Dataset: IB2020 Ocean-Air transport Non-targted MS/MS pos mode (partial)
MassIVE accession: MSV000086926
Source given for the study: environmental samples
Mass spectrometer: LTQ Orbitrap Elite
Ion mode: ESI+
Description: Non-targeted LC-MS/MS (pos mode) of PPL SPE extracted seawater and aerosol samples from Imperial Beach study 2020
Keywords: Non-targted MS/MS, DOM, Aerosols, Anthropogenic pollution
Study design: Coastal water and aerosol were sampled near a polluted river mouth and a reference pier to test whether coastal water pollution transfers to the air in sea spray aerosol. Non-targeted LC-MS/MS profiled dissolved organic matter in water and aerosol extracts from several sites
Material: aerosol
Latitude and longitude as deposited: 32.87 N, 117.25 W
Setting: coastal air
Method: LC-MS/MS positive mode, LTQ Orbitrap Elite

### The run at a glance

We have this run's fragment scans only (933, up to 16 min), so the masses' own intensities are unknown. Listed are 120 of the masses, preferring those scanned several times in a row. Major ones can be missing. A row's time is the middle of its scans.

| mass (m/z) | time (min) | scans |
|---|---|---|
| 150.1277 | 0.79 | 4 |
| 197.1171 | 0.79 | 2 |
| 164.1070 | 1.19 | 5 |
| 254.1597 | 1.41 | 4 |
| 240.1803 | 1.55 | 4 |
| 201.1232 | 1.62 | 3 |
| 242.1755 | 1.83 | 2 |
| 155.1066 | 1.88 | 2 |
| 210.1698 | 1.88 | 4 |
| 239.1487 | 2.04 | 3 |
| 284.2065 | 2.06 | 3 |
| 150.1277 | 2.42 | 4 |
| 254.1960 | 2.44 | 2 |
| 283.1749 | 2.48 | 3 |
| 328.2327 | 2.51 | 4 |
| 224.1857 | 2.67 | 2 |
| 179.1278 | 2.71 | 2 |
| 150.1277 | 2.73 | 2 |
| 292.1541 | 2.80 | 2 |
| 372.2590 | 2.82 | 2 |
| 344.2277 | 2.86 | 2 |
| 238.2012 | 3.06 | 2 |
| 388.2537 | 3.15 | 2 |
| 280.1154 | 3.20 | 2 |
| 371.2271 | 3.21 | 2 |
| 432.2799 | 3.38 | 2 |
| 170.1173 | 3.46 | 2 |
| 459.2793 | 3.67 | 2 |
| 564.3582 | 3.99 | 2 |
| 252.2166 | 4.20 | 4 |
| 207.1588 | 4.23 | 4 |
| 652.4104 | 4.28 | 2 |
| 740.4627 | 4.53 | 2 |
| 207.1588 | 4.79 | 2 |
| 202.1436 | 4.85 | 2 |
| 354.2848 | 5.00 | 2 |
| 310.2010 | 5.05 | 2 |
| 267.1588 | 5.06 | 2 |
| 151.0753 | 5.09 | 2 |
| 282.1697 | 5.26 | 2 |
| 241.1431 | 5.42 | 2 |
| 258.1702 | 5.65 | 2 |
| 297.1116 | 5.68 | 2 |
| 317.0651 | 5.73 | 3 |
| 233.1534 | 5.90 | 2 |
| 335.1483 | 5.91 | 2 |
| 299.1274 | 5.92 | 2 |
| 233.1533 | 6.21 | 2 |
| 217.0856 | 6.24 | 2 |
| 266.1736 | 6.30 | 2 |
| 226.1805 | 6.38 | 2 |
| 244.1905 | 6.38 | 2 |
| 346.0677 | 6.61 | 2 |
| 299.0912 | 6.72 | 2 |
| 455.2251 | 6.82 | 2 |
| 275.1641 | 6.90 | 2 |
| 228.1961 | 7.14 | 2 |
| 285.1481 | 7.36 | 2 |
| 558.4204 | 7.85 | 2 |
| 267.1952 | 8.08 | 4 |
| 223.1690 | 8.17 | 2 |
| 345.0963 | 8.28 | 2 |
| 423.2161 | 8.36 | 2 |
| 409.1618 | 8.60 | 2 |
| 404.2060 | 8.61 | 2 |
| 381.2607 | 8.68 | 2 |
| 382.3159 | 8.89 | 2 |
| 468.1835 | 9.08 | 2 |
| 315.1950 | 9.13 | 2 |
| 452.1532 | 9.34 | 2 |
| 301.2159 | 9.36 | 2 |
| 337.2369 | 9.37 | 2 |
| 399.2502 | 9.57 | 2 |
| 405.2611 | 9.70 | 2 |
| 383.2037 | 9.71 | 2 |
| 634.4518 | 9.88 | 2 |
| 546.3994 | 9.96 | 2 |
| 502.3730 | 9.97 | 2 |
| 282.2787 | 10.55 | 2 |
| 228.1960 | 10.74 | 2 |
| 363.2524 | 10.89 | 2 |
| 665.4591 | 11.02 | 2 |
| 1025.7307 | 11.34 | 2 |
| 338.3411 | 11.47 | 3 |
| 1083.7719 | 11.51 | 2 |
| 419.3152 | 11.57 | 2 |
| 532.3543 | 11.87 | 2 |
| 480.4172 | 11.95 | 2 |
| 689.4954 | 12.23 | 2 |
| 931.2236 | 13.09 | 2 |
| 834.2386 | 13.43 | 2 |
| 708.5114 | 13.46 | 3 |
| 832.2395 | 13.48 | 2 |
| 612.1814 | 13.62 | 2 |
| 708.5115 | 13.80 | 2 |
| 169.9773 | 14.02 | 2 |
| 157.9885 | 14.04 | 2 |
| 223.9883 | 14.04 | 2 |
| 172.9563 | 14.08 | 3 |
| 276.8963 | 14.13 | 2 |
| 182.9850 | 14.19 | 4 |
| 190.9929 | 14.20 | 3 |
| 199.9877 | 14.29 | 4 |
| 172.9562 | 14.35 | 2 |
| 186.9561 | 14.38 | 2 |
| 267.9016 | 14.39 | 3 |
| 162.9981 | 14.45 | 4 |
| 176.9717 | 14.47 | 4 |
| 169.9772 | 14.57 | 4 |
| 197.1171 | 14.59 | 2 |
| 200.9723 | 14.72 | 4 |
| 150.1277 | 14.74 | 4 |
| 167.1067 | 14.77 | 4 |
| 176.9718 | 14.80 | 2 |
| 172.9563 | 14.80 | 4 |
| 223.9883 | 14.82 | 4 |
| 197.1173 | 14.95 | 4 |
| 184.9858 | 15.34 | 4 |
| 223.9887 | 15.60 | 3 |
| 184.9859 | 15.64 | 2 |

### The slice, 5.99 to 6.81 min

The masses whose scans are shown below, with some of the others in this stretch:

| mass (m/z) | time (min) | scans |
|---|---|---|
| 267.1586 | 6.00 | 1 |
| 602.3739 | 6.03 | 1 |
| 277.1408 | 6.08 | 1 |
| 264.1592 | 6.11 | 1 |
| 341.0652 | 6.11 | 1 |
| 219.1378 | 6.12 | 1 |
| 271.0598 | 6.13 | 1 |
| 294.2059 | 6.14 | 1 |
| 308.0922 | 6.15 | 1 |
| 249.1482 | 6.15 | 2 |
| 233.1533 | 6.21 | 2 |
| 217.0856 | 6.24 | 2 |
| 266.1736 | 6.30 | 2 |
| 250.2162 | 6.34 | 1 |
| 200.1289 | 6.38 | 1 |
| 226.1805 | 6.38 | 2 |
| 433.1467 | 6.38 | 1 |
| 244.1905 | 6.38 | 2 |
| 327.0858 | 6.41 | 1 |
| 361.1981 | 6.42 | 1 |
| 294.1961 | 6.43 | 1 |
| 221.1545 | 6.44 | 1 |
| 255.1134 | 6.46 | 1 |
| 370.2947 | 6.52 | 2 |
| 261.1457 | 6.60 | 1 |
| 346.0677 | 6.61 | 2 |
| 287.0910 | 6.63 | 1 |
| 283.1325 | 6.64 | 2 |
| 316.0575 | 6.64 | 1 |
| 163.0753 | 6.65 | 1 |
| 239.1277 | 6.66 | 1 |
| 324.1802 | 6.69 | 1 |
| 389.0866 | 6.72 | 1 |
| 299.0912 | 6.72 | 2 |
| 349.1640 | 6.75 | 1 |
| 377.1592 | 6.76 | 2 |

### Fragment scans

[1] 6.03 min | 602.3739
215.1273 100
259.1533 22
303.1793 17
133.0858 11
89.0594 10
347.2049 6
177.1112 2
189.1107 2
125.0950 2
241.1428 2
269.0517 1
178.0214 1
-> Likely formula C27H52O13 ([M+NH4]+, ion C27H56NO13+). (p = 0.98).
Candidates for C27H52O13 [M+NH4]+, with the chance of each: O=C(O)CCCCCCCC(=O)OCCOCCOCCOCCOCCOCCOCCOCCOCCO (in silico) 0.15; O=C(CCCCCCCC(=O)OCCOCCOCCOCCOCCO)OCCOCCOCCOCCO (in silico) 0.07; something else 0.78
Peak assignments: m/z 89.0594 C4H9O2+; m/z 133.0858 C6H13O3+; m/z 215.1273 C11H19O4+; m/z 259.1533 C13H23O5+; m/z 303.1793 C15H27O6+

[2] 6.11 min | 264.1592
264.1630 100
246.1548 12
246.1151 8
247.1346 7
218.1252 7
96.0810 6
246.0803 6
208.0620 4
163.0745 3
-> Best ion formula, uncertain: C15H22NO3+.

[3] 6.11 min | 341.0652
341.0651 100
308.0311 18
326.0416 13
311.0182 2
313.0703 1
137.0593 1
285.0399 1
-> Likely formula C18H12O7 ([M+H]+, ion C18H13O7+). (p = 0.88).
Candidates, with the chance of each: Dichotomitin, COc1cc(-c2coc3cc4c(c(O)c3c2=O)OCO4)cc(O)c1OC as [M+H-H2O]+ 0.09; COc1ccc(O)c2c(=O)c3c(O)cc4c(c3oc12)C1C=COC1O4 as [M+H]+ 0.06; something else 0.85
Peak assignments: m/z 313.0703 C17H13O6+ (CO lost); m/z 326.0416 C17H10O7+•; m/z 341.0651 C18H13O7+ (precursor)

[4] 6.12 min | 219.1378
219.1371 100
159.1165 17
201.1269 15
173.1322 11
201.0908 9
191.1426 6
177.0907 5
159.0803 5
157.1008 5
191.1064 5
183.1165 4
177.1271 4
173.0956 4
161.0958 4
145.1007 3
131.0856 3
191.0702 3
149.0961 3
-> The ion is C14H19O2+. (p = 1.00).
Peak assignments: m/z 131.0856 C10H11+ (C4H8O2 lost); m/z 145.1007 C11H13+ (C3H6O2 lost); m/z 149.0961 C10H13O+ (C4H6O lost); m/z 157.1008 C12H13+ (C2H6O2 lost); m/z 159.0803 C11H11O+ (C3H8O lost); m/z 159.1165 C12H15+ (C2H4O2 lost); m/z 161.0958 C11H13O+ (C3H6O lost); m/z 173.0956 C12H13O+ (C2H6O lost); m/z 173.1322 C13H17+ (CH2O2 lost); m/z 177.0907 C11H13O2+ (C3H6 lost); m/z 177.1271 C12H17O+ (C2H2O lost); m/z 183.1165 C14H15+ (2 H2O lost); m/z 191.1064 C12H15O2+ (C2H4 lost); m/z 191.1426 C13H19O+ (CO lost); m/z 201.1269 C14H17O+ (H2O lost); m/z 219.1371 C14H19O2+ (precursor)

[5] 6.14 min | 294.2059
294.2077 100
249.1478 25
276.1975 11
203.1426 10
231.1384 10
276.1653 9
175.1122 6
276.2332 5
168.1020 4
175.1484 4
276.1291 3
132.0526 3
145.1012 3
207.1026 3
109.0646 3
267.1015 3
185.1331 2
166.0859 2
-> Likely formula C17H27NO3 ([M+H]+, ion C17H28NO3+). (p = 0.79). Likely class: Prenol lipids.
Candidates for C17H27NO3 [M+H]+, with the chance of each: Nobilonine, CC(C)C1C2OC(=O)C1C1CCC(CN(C)C)C1(C)C2=O 0.06; CC(C)C1C(=O)C2OC(=O)C1C1CCC(CN(C)C)C21C 0.04; something else 0.90
Peak assignments: m/z 109.0646 C7H9O+ (C10H19NO2 lost); m/z 145.1012 C11H13+ (C6H15NO3 lost); m/z 166.0859 C9H12NO2+ (C8H16O lost); m/z 168.1020 C9H14NO2+ (C8H14O lost); m/z 175.1122 C12H15O+ (C5H13NO2 lost); m/z 175.1484 C13H19+ (C4H9NO3 lost); m/z 185.1331 C14H17+; m/z 203.1426 C14H19O+ (C3H9NO2 lost); m/z 231.1384 C15H19O2+; m/z 249.1478 C15H21O3+ (C2H7N lost); m/z 294.2077 C17H28NO3+ (precursor)

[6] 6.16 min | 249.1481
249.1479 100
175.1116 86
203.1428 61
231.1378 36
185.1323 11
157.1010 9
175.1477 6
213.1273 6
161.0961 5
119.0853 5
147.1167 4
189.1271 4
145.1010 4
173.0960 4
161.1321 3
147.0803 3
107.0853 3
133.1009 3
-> The ion is C15H21O3+. (p = 1.00). Likely class: Prenol lipids.
Peak assignments: m/z 119.0853 C9H11+ (C6H10O3 lost); m/z 145.1010 C11H13+ (C4H8O3 lost); m/z 147.1167 C11H15+ (C4H6O3 lost); m/z 157.1010 C12H13+ (C3H8O3 lost); m/z 161.0961 C11H13O+ (C4H8O2 lost); m/z 173.0960 C12H13O+ (C3H8O2 lost); m/z 175.1116 C12H15O+ (C3H6O2 lost); m/z 175.1477 C13H19+ (C2H2O3 lost); m/z 185.1323 C14H17+ (CH2O2 + H2O lost); m/z 189.1271 C13H17O+ (C2H4O2 lost); m/z 203.1428 C14H19O+ (CH2O2 lost); m/z 213.1273 C15H17O+ (2 H2O lost); m/z 231.1378 C15H19O2+ (H2O lost); m/z 249.1479 C15H21O3+ (precursor)

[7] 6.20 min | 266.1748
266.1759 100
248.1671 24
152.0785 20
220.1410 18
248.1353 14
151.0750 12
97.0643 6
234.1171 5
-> Best ion formula, uncertain: C15H24NO3+.

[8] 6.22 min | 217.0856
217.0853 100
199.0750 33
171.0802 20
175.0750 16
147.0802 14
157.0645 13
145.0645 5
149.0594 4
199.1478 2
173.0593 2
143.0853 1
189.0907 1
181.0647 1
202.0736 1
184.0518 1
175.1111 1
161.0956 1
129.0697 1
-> The ion is C13H13O3+. (p = 1.00).
Peak assignments: m/z 145.0645 C10H9O+ (C3H4O2 lost); m/z 147.0802 C10H11O+ (C3H2O2 lost); m/z 149.0594 C9H9O2+ (C4H4O lost); m/z 157.0645 C11H9O+ (C2H4O2 lost); m/z 171.0802 C12H11O+ (CH2O2 lost); m/z 173.0593 C11H9O2+ (C2H4O lost); m/z 175.0750 C11H11O2+ (C2H2O lost); m/z 199.0750 C13H11O2+ (H2O lost); m/z 217.0853 C13H13O3+ (precursor)

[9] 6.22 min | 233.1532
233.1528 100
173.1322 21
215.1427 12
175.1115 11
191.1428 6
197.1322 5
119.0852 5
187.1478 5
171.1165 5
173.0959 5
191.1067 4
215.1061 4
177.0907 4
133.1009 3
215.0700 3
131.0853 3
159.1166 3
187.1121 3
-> The ion is C15H21O2+. (p = 1.00).
Peak assignments: m/z 119.0852 C9H11+ (C6H10O2 lost); m/z 131.0853 C10H11+ (C5H10O2 lost); m/z 133.1009 C10H13+ (C5H8O2 lost); m/z 159.1166 C12H15+ (C3H6O2 lost); m/z 171.1165 C13H15+ (C2H6O2 lost); m/z 173.0959 C12H13O+ (C3H8O lost); m/z 173.1322 C13H17+ (C2H4O2 lost); m/z 175.1115 C12H15O+ (C3H6O lost); m/z 177.0907 C11H13O2+ (C4H8 lost); m/z 187.1121 C13H15O+ (C2H6O lost); m/z 187.1478 C14H19+ (CH2O2 lost); m/z 191.1067 C12H15O2+ (C3H6 lost); m/z 191.1428 C13H19O+ (C2H2O lost); m/z 197.1322 C15H17+ (2 H2O lost); m/z 215.1427 C15H19O+ (H2O lost); m/z 233.1528 C15H21O2+ (precursor)

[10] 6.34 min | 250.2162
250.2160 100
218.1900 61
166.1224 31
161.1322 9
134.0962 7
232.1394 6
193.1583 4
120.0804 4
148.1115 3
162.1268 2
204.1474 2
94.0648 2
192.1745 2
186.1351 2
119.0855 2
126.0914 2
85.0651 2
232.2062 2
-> Likely formula C16H27NO ([M+H]+, ion C16H28NO+). (p = 0.82).
Peak assignments: m/z 120.0804 C8H10N+ (C8H18O lost); m/z 134.0962 C9H12N+ (C7H16O lost); m/z 148.1115 C10H14N+ (C6H14O lost); m/z 161.1322 C12H17+ (C4H11NO lost); m/z 162.1268 C11H16N+ (C5H12O lost); m/z 166.1224 C10H16NO+ (C6H12 lost); m/z 193.1583 C13H21O+ (C3H7N lost); m/z 218.1900 C15H24N+ (CH4O lost); m/z 250.2160 C16H28NO+ (precursor)

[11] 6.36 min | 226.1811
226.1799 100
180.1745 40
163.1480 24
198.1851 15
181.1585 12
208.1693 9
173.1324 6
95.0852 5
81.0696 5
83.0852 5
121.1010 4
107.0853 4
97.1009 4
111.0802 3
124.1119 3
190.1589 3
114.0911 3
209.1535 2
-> Losses from the precursor: H2O to 208.1693, CO to 198.1851, CH3NO to 181.1585, CH2O2 to 180.1745. By mass alone: 163.1480 C12H19+, 124.1119 C8H14N+, 121.1010 C9H13+, 114.0911 C6H12NO+, 111.0802 C7H11O+, 107.0853 C8H11+, 97.1009 C7H13+, 95.0852 C7H11+, 83.0852 C6H11+, 81.0696 C6H9+. No confident formula. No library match.

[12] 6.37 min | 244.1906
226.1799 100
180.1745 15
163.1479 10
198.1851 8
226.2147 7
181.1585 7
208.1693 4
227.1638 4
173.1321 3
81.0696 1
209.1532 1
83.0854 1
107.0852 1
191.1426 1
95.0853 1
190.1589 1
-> Likely formula C13H25NO3 ([M+H]+, ion C13H26NO3+). (p = 0.98).
Candidates for C13H25NO3 [M+H]+, with the chance of each: 13-amino-13-oxotridecanoic acid, NC(=O)CCCCCCCCCCCC(=O)O (in silico) 0.08; N-Undecanoylglycine, CCCCCCCCCCC(=O)NCC(=O)O 0.05; NCCCC(=O)CCCCCCCCC(=O)O (in silico) 0.04; something else 0.83
Peak assignments: m/z 163.1479 C12H19+; m/z 180.1745 C12H22N+ (CH2O2 + H2O lost); m/z 181.1585 C12H21O+ (CH5NO2 lost); m/z 198.1851 C12H24NO+ (CH2O2 lost); m/z 208.1693 C13H22NO+ (2 H2O lost); m/z 226.1799 C13H24NO2+ (H2O lost)

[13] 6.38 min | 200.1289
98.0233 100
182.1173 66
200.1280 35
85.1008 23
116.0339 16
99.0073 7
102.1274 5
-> Losses from the precursor: H2O to 182.1173. By mass alone: 116.0339 C4H6NO3+, 102.1274 C6H16N+, 99.0073 C4H3O3+, 98.0233 C4H4NO2+, 85.1008 C6H13+. No confident formula. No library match.

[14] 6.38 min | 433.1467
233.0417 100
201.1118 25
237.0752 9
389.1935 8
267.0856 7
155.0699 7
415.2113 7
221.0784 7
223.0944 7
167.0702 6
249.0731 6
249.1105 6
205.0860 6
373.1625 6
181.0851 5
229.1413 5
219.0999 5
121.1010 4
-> By mass alone: 167.0702 C9H11O3+, 155.0699 C8H11O3+. No confident formula. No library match.

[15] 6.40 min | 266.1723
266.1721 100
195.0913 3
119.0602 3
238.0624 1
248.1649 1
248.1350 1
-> The ion is C13H25NNaO3+. Another ion of the same compound would help confirm this.

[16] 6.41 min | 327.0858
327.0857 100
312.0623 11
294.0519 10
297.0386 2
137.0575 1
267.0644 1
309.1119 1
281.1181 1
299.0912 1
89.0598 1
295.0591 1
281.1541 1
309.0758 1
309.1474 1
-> Likely formula C18H14O6 ([M+H]+, ion C18H15O6+). (p = 0.98).
Peak assignments: m/z 267.0644 C16H11O4+ (C2H4O2 lost); m/z 294.0519 C17H10O5+•; m/z 295.0591 C17H11O5+ (CH4O lost); m/z 297.0386 C16H9O6+ (C2H6 lost); m/z 299.0912 C17H15O5+ (CO lost); m/z 309.0758 C18H13O5+ (H2O lost); m/z 312.0623 C17H12O6+•; m/z 327.0857 C18H15O6+ (precursor)

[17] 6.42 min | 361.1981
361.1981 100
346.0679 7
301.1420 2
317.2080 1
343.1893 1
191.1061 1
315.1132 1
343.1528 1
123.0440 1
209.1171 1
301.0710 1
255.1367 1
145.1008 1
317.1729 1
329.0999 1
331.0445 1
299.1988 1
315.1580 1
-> Losses from the precursor: CO2 to 317.2080. By mass alone: 145.1008 C11H13+, 123.0440 C7H7O2+. No confident formula. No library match.

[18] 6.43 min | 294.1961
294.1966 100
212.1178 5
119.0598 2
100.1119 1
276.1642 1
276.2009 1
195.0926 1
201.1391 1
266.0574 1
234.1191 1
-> Likely formula C19H23N3 ([M+H]+, ion C19H24N3+). (p = 0.94). Likely class: Benzene and substituted derivatives.
Candidates for C19H23N3 [M+H]+, with the chance of each: 2-cyclohexyl-1,3-diphenylguanidine, c1ccc(NC(=NC2CCCCC2)Nc2ccccc2)cc1 0.30; something else 0.70
Peak assignments: m/z 100.1119 C6H14N+ (C13H10N2 lost); m/z 119.0598 C7H7N2+ (C12H17N lost); m/z 201.1391 C13H17N2+ (C6H7N lost); m/z 212.1178 C13H14N3+ (C6H10 lost); m/z 294.1966 C19H24N3+ (precursor)

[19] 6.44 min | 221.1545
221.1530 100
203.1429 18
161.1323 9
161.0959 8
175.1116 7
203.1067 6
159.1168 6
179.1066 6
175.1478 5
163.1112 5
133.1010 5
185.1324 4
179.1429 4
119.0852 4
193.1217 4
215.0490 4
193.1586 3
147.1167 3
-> Losses from the precursor: H2O to 203.1429, C3H6 to 179.1066, C2H6O to 175.1116, C2H4O2 to 161.1323. By mass alone: 163.1112 C11H15O+, 161.1323 C12H17+, 159.1168 C12H15+, 147.1167 C11H15+, 133.1010 C10H13+, 119.0852 C9H11+. No confident formula. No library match.

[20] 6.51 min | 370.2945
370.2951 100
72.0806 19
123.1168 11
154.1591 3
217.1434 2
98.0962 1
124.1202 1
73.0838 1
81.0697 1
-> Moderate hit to Methyl 1,2,2,6,6-pentamethyl-4-piperidinyl sebacate, COC(=O)CCCCCCCCC(=O)OC1CC(C)(C)N(C)C(C)(C)C1; C21H39NO4 as [M+H]+. The formula is firmer than the structure.
Peak assignments: m/z 72.0806 C4H10N+; m/z 81.0697 C6H9+; m/z 98.0962 C6H12N+; m/z 123.1168 C9H15+; m/z 154.1591 C10H20N+; m/z 370.2951 C21H40NO4+ (precursor)

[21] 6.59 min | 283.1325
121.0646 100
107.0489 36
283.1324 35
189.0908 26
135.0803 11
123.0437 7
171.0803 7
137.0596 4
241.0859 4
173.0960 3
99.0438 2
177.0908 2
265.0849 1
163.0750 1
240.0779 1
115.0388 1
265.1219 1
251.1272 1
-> The ion is C18H19O3+. (p = 1.00).
Peak assignments: m/z 107.0489 C7H7O+ (C11H12O2 lost); m/z 121.0646 C8H9O+ (C10H10O2 lost); m/z 123.0437 C7H7O2+ (C11H12O lost); m/z 135.0803 C9H11O+ (C9H8O2 lost); m/z 137.0596 C8H9O2+ (C10H10O lost); m/z 171.0803 C12H11O+ (C6H8O2 lost); m/z 189.0908 C12H13O2+ (C6H6O lost); m/z 283.1324 C18H19O3+ (precursor)

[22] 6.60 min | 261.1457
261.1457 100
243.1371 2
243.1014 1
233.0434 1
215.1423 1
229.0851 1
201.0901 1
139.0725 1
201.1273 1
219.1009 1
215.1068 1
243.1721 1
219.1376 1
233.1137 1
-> Best ion formula, uncertain: C14H22NaO3+.

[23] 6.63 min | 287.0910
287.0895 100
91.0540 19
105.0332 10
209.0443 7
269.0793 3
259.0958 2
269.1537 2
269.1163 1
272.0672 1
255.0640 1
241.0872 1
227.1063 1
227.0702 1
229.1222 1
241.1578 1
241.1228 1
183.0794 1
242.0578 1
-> The ion is C16H15O5+. (p = 0.99).
Peak assignments: m/z 91.0540 C7H7+ (C9H8O5 lost); m/z 105.0332 C7H5O+ (C9H10O4 lost); m/z 183.0794 C13H11O+ (C3H4O4 lost); m/z 209.0443 C10H9O5+ (C6H6 lost); m/z 227.0702 C14H11O3+ (C2H4O2 lost); m/z 255.0640 C15H11O4+ (CH4O lost); m/z 259.0958 C15H15O4+ (CO lost); m/z 287.0895 C16H15O5+ (precursor)

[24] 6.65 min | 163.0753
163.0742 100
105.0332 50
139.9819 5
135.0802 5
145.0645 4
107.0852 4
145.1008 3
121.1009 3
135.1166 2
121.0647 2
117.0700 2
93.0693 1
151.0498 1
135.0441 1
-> The ion is C10H11O2+. (p = 1.00).
Peak assignments: m/z 105.0332 C7H5O+ (C3H6O lost); m/z 107.0852 C8H11+ (C2O2 lost); m/z 135.0802 C9H11O+ (CO lost); m/z 145.0645 C10H9O+ (H2O lost); m/z 163.0742 C10H11O2+ (precursor)

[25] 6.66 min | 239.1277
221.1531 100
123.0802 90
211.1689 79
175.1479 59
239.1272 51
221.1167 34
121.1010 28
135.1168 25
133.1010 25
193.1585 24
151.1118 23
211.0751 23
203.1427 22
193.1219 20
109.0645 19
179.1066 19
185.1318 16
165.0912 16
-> Likely formula C13H18O4 ([M+H]+, ion C13H19O4+). (p = 0.83).
Peak assignments: m/z 109.0645 C7H9O+ (C6H10O3 lost); m/z 121.1010 C9H13+ (C4H6O4 lost); m/z 123.0802 C8H11O+ (C5H8O3 lost); m/z 133.1010 C10H13+ (C3H6O4 lost); m/z 135.1168 C10H15+ (C3H4O4 lost); m/z 151.1118 C10H15O+ (C3H4O3 lost); m/z 165.0912 C10H13O2+ (C3H6O2 lost); m/z 179.1066 C11H15O2+ (C2H4O2 lost); m/z 193.1219 C12H17O2+ (CH2O2 lost); m/z 221.1167 C13H17O3+ (H2O lost); m/z 239.1272 C13H19O4+ (precursor)

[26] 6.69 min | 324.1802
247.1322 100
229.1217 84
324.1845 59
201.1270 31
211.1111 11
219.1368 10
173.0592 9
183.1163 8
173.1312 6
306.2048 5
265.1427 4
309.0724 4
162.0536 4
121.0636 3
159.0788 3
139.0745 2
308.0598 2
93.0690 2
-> Likely formula C17H22O5 ([M+NH4]+, ion C17H26NO5+). (p = 0.96). Likely class: Prenol lipids.
Candidates for C17H22O5 [M+NH4]+, with the chance of each: Arnicolide A, CC(=O)OC1C2C(CC(C)C3C=CC(=O)C31C)OC(=O)C2C 0.12; something else 0.88
Peak assignments: m/z 173.0592 C11H9O2+; m/z 183.1163 C14H15+; m/z 201.1270 C14H17O+ (C3H9NO4 lost); m/z 211.1111 C15H15O+; m/z 219.1368 C14H19O2+ (C3H7NO3 lost); m/z 229.1217 C15H17O2+; m/z 247.1322 C15H19O3+ (C2H7NO2 lost); m/z 265.1427 C15H21O4+ (C2H5NO lost)

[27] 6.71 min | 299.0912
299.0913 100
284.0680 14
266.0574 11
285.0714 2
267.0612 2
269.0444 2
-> [M+H]+ of C17H14O5; probably 5-hydroxy-6,7-dimethoxyflavone, COc1cc2oc(-c3ccccc3)cc(=O)c2c(O)c1OC or a near isomer. (p = 0.72).
Candidates for C17H14O5 [M+H]+, with the chance of each: 5-hydroxy-6,7-dimethoxyflavone, COc1cc2oc(-c3ccccc3)cc(=O)c2c(O)c1OC 0.27; something else 0.73
Peak assignments: m/z 266.0574 C16H10O4+•; m/z 269.0444 C15H9O5+ (C2H6 lost); m/z 284.0680 C16H12O5+•; m/z 299.0913 C17H15O5+ (precursor)

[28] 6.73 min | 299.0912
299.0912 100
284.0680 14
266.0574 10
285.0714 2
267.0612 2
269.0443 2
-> [M+H]+ of C17H14O5; probably 5-hydroxy-6,7-dimethoxyflavone, COc1cc2oc(-c3ccccc3)cc(=O)c2c(O)c1OC or a near isomer. (p = 0.72).
Candidates for C17H14O5 [M+H]+, with the chance of each: 5-hydroxy-6,7-dimethoxyflavone, COc1cc2oc(-c3ccccc3)cc(=O)c2c(O)c1OC 0.27; something else 0.73
Peak assignments: m/z 266.0574 C16H10O4+•; m/z 269.0443 C15H9O5+ (C2H6 lost); m/z 284.0680 C16H12O5+•; m/z 299.0912 C17H15O5+ (precursor)

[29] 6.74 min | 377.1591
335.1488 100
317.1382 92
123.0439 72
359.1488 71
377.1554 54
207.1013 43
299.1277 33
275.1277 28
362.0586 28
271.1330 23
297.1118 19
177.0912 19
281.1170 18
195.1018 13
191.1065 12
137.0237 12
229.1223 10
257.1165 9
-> The ion is C20H25O7+. (p = 1.00).
Peak assignments: m/z 123.0439 C7H7O2+; m/z 137.0237 C7H5O3+; m/z 177.0912 C11H13O2+; m/z 191.1065 C12H15O2+ (C8H10O5 lost); m/z 195.1018 C11H15O3+ (C9H10O4 lost); m/z 207.1013 C12H15O3+ (C8H10O4 lost); m/z 229.1223 C15H17O2+ (C5H8O5 lost); m/z 257.1165 C16H17O3+ (C4H8O4 lost); m/z 271.1330 C17H19O3+ (C3H6O4 lost); m/z 275.1277 C16H19O4+ (C4H6O3 lost); m/z 281.1170 C18H17O3+; m/z 297.1118 C18H17O4+; m/z 299.1277 C18H19O4+ (C2H6O3 lost); m/z 317.1382 C18H21O5+ (C2H4O2 lost); m/z 335.1488 C18H23O6+ (C2H2O lost); m/z 359.1488 C20H23O6+ (H2O lost); m/z 377.1554 C20H25O7+ (precursor)

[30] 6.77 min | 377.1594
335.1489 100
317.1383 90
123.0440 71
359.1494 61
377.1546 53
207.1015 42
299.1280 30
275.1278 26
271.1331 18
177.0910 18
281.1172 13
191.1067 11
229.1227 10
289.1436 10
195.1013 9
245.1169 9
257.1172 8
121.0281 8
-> The ion is C20H25O7+. (p = 1.00).
Peak assignments: m/z 121.0281 C7H5O2+; m/z 123.0440 C7H7O2+; m/z 177.0910 C11H13O2+; m/z 191.1067 C12H15O2+ (C8H10O5 lost); m/z 195.1013 C11H15O3+ (C9H10O4 lost); m/z 207.1015 C12H15O3+ (C8H10O4 lost); m/z 229.1227 C15H17O2+ (C5H8O5 lost); m/z 245.1169 C15H17O3+ (C5H8O4 lost); m/z 257.1172 C16H17O3+ (C4H8O4 lost); m/z 271.1331 C17H19O3+ (C3H6O4 lost); m/z 275.1278 C16H19O4+ (C4H6O3 lost); m/z 281.1172 C18H17O3+; m/z 289.1436 C17H21O4+ (C3H4O3 lost); m/z 299.1280 C18H19O4+ (C2H6O3 lost); m/z 317.1383 C18H21O5+ (C2H4O2 lost); m/z 335.1489 C18H23O6+ (C2H2O lost); m/z 359.1494 C20H23O6+ (H2O lost); m/z 377.1546 C20H25O7+ (precursor)

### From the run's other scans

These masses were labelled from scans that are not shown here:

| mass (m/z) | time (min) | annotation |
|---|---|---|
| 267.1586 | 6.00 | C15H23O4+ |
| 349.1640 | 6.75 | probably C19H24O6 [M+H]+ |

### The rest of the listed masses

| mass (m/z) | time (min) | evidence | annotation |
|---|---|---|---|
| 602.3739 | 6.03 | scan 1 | probably C27H52O13 [M+NH4]+ |
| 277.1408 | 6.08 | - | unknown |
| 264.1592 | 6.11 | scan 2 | tentatively C15H22NO3+ |
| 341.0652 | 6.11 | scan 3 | probably C18H12O7 [M+H]+ |
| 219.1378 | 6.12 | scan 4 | C14H19O2+ |
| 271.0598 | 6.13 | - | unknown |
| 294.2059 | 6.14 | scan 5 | probably C17H27NO3 [M+H]+ |
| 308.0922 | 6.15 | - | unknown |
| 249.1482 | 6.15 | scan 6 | C15H21O3+ |
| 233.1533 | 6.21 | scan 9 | C15H21O2+ |
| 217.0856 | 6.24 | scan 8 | C13H13O3+ |
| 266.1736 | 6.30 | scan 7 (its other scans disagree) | tentatively C15H24NO3+ |
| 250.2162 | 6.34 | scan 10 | probably C16H27NO [M+H]+ |
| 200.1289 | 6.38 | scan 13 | unknown |
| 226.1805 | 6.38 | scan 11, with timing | probably [M+H-H2O]+ of the molecule that gives 244.1905 (C13H25NO3) |
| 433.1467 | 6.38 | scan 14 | unknown |
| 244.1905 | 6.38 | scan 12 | probably C13H25NO3 [M+H]+ |
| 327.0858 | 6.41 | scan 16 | probably C18H14O6 [M+H]+ |
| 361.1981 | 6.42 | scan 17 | unknown |
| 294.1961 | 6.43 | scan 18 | probably C19H23N3 [M+H]+ |
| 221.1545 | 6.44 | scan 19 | unknown |
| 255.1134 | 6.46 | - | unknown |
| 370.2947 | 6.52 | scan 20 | tentatively Methyl 1,2,2,6,6-pentamethyl-4-piperidinyl sebacate or an isomer, C21H39NO4 [M+H]+, usually a lab contaminant |
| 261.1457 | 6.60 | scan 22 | tentatively C14H22NaO3+ |
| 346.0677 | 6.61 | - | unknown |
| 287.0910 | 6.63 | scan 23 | C16H15O5+ |
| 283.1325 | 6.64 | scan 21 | C18H19O3+ |
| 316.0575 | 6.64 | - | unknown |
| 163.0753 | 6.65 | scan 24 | C10H11O2+ |
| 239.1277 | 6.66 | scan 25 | probably C13H18O4 [M+H]+ |
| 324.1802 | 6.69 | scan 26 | probably C17H22O5 [M+NH4]+ |
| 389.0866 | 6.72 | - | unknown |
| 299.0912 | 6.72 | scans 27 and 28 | likely 5-hydroxy-6,7-dimethoxyflavone or an isomer, C17H14O5 [M+H]+ |
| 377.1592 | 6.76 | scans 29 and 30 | C20H25O7+ |

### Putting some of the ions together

- At 6.38 min, 2 masses probably come from one molecule, C13H25NO3: 244.1905 [M+H]+ and 226.1805 [M+H-H2O]+.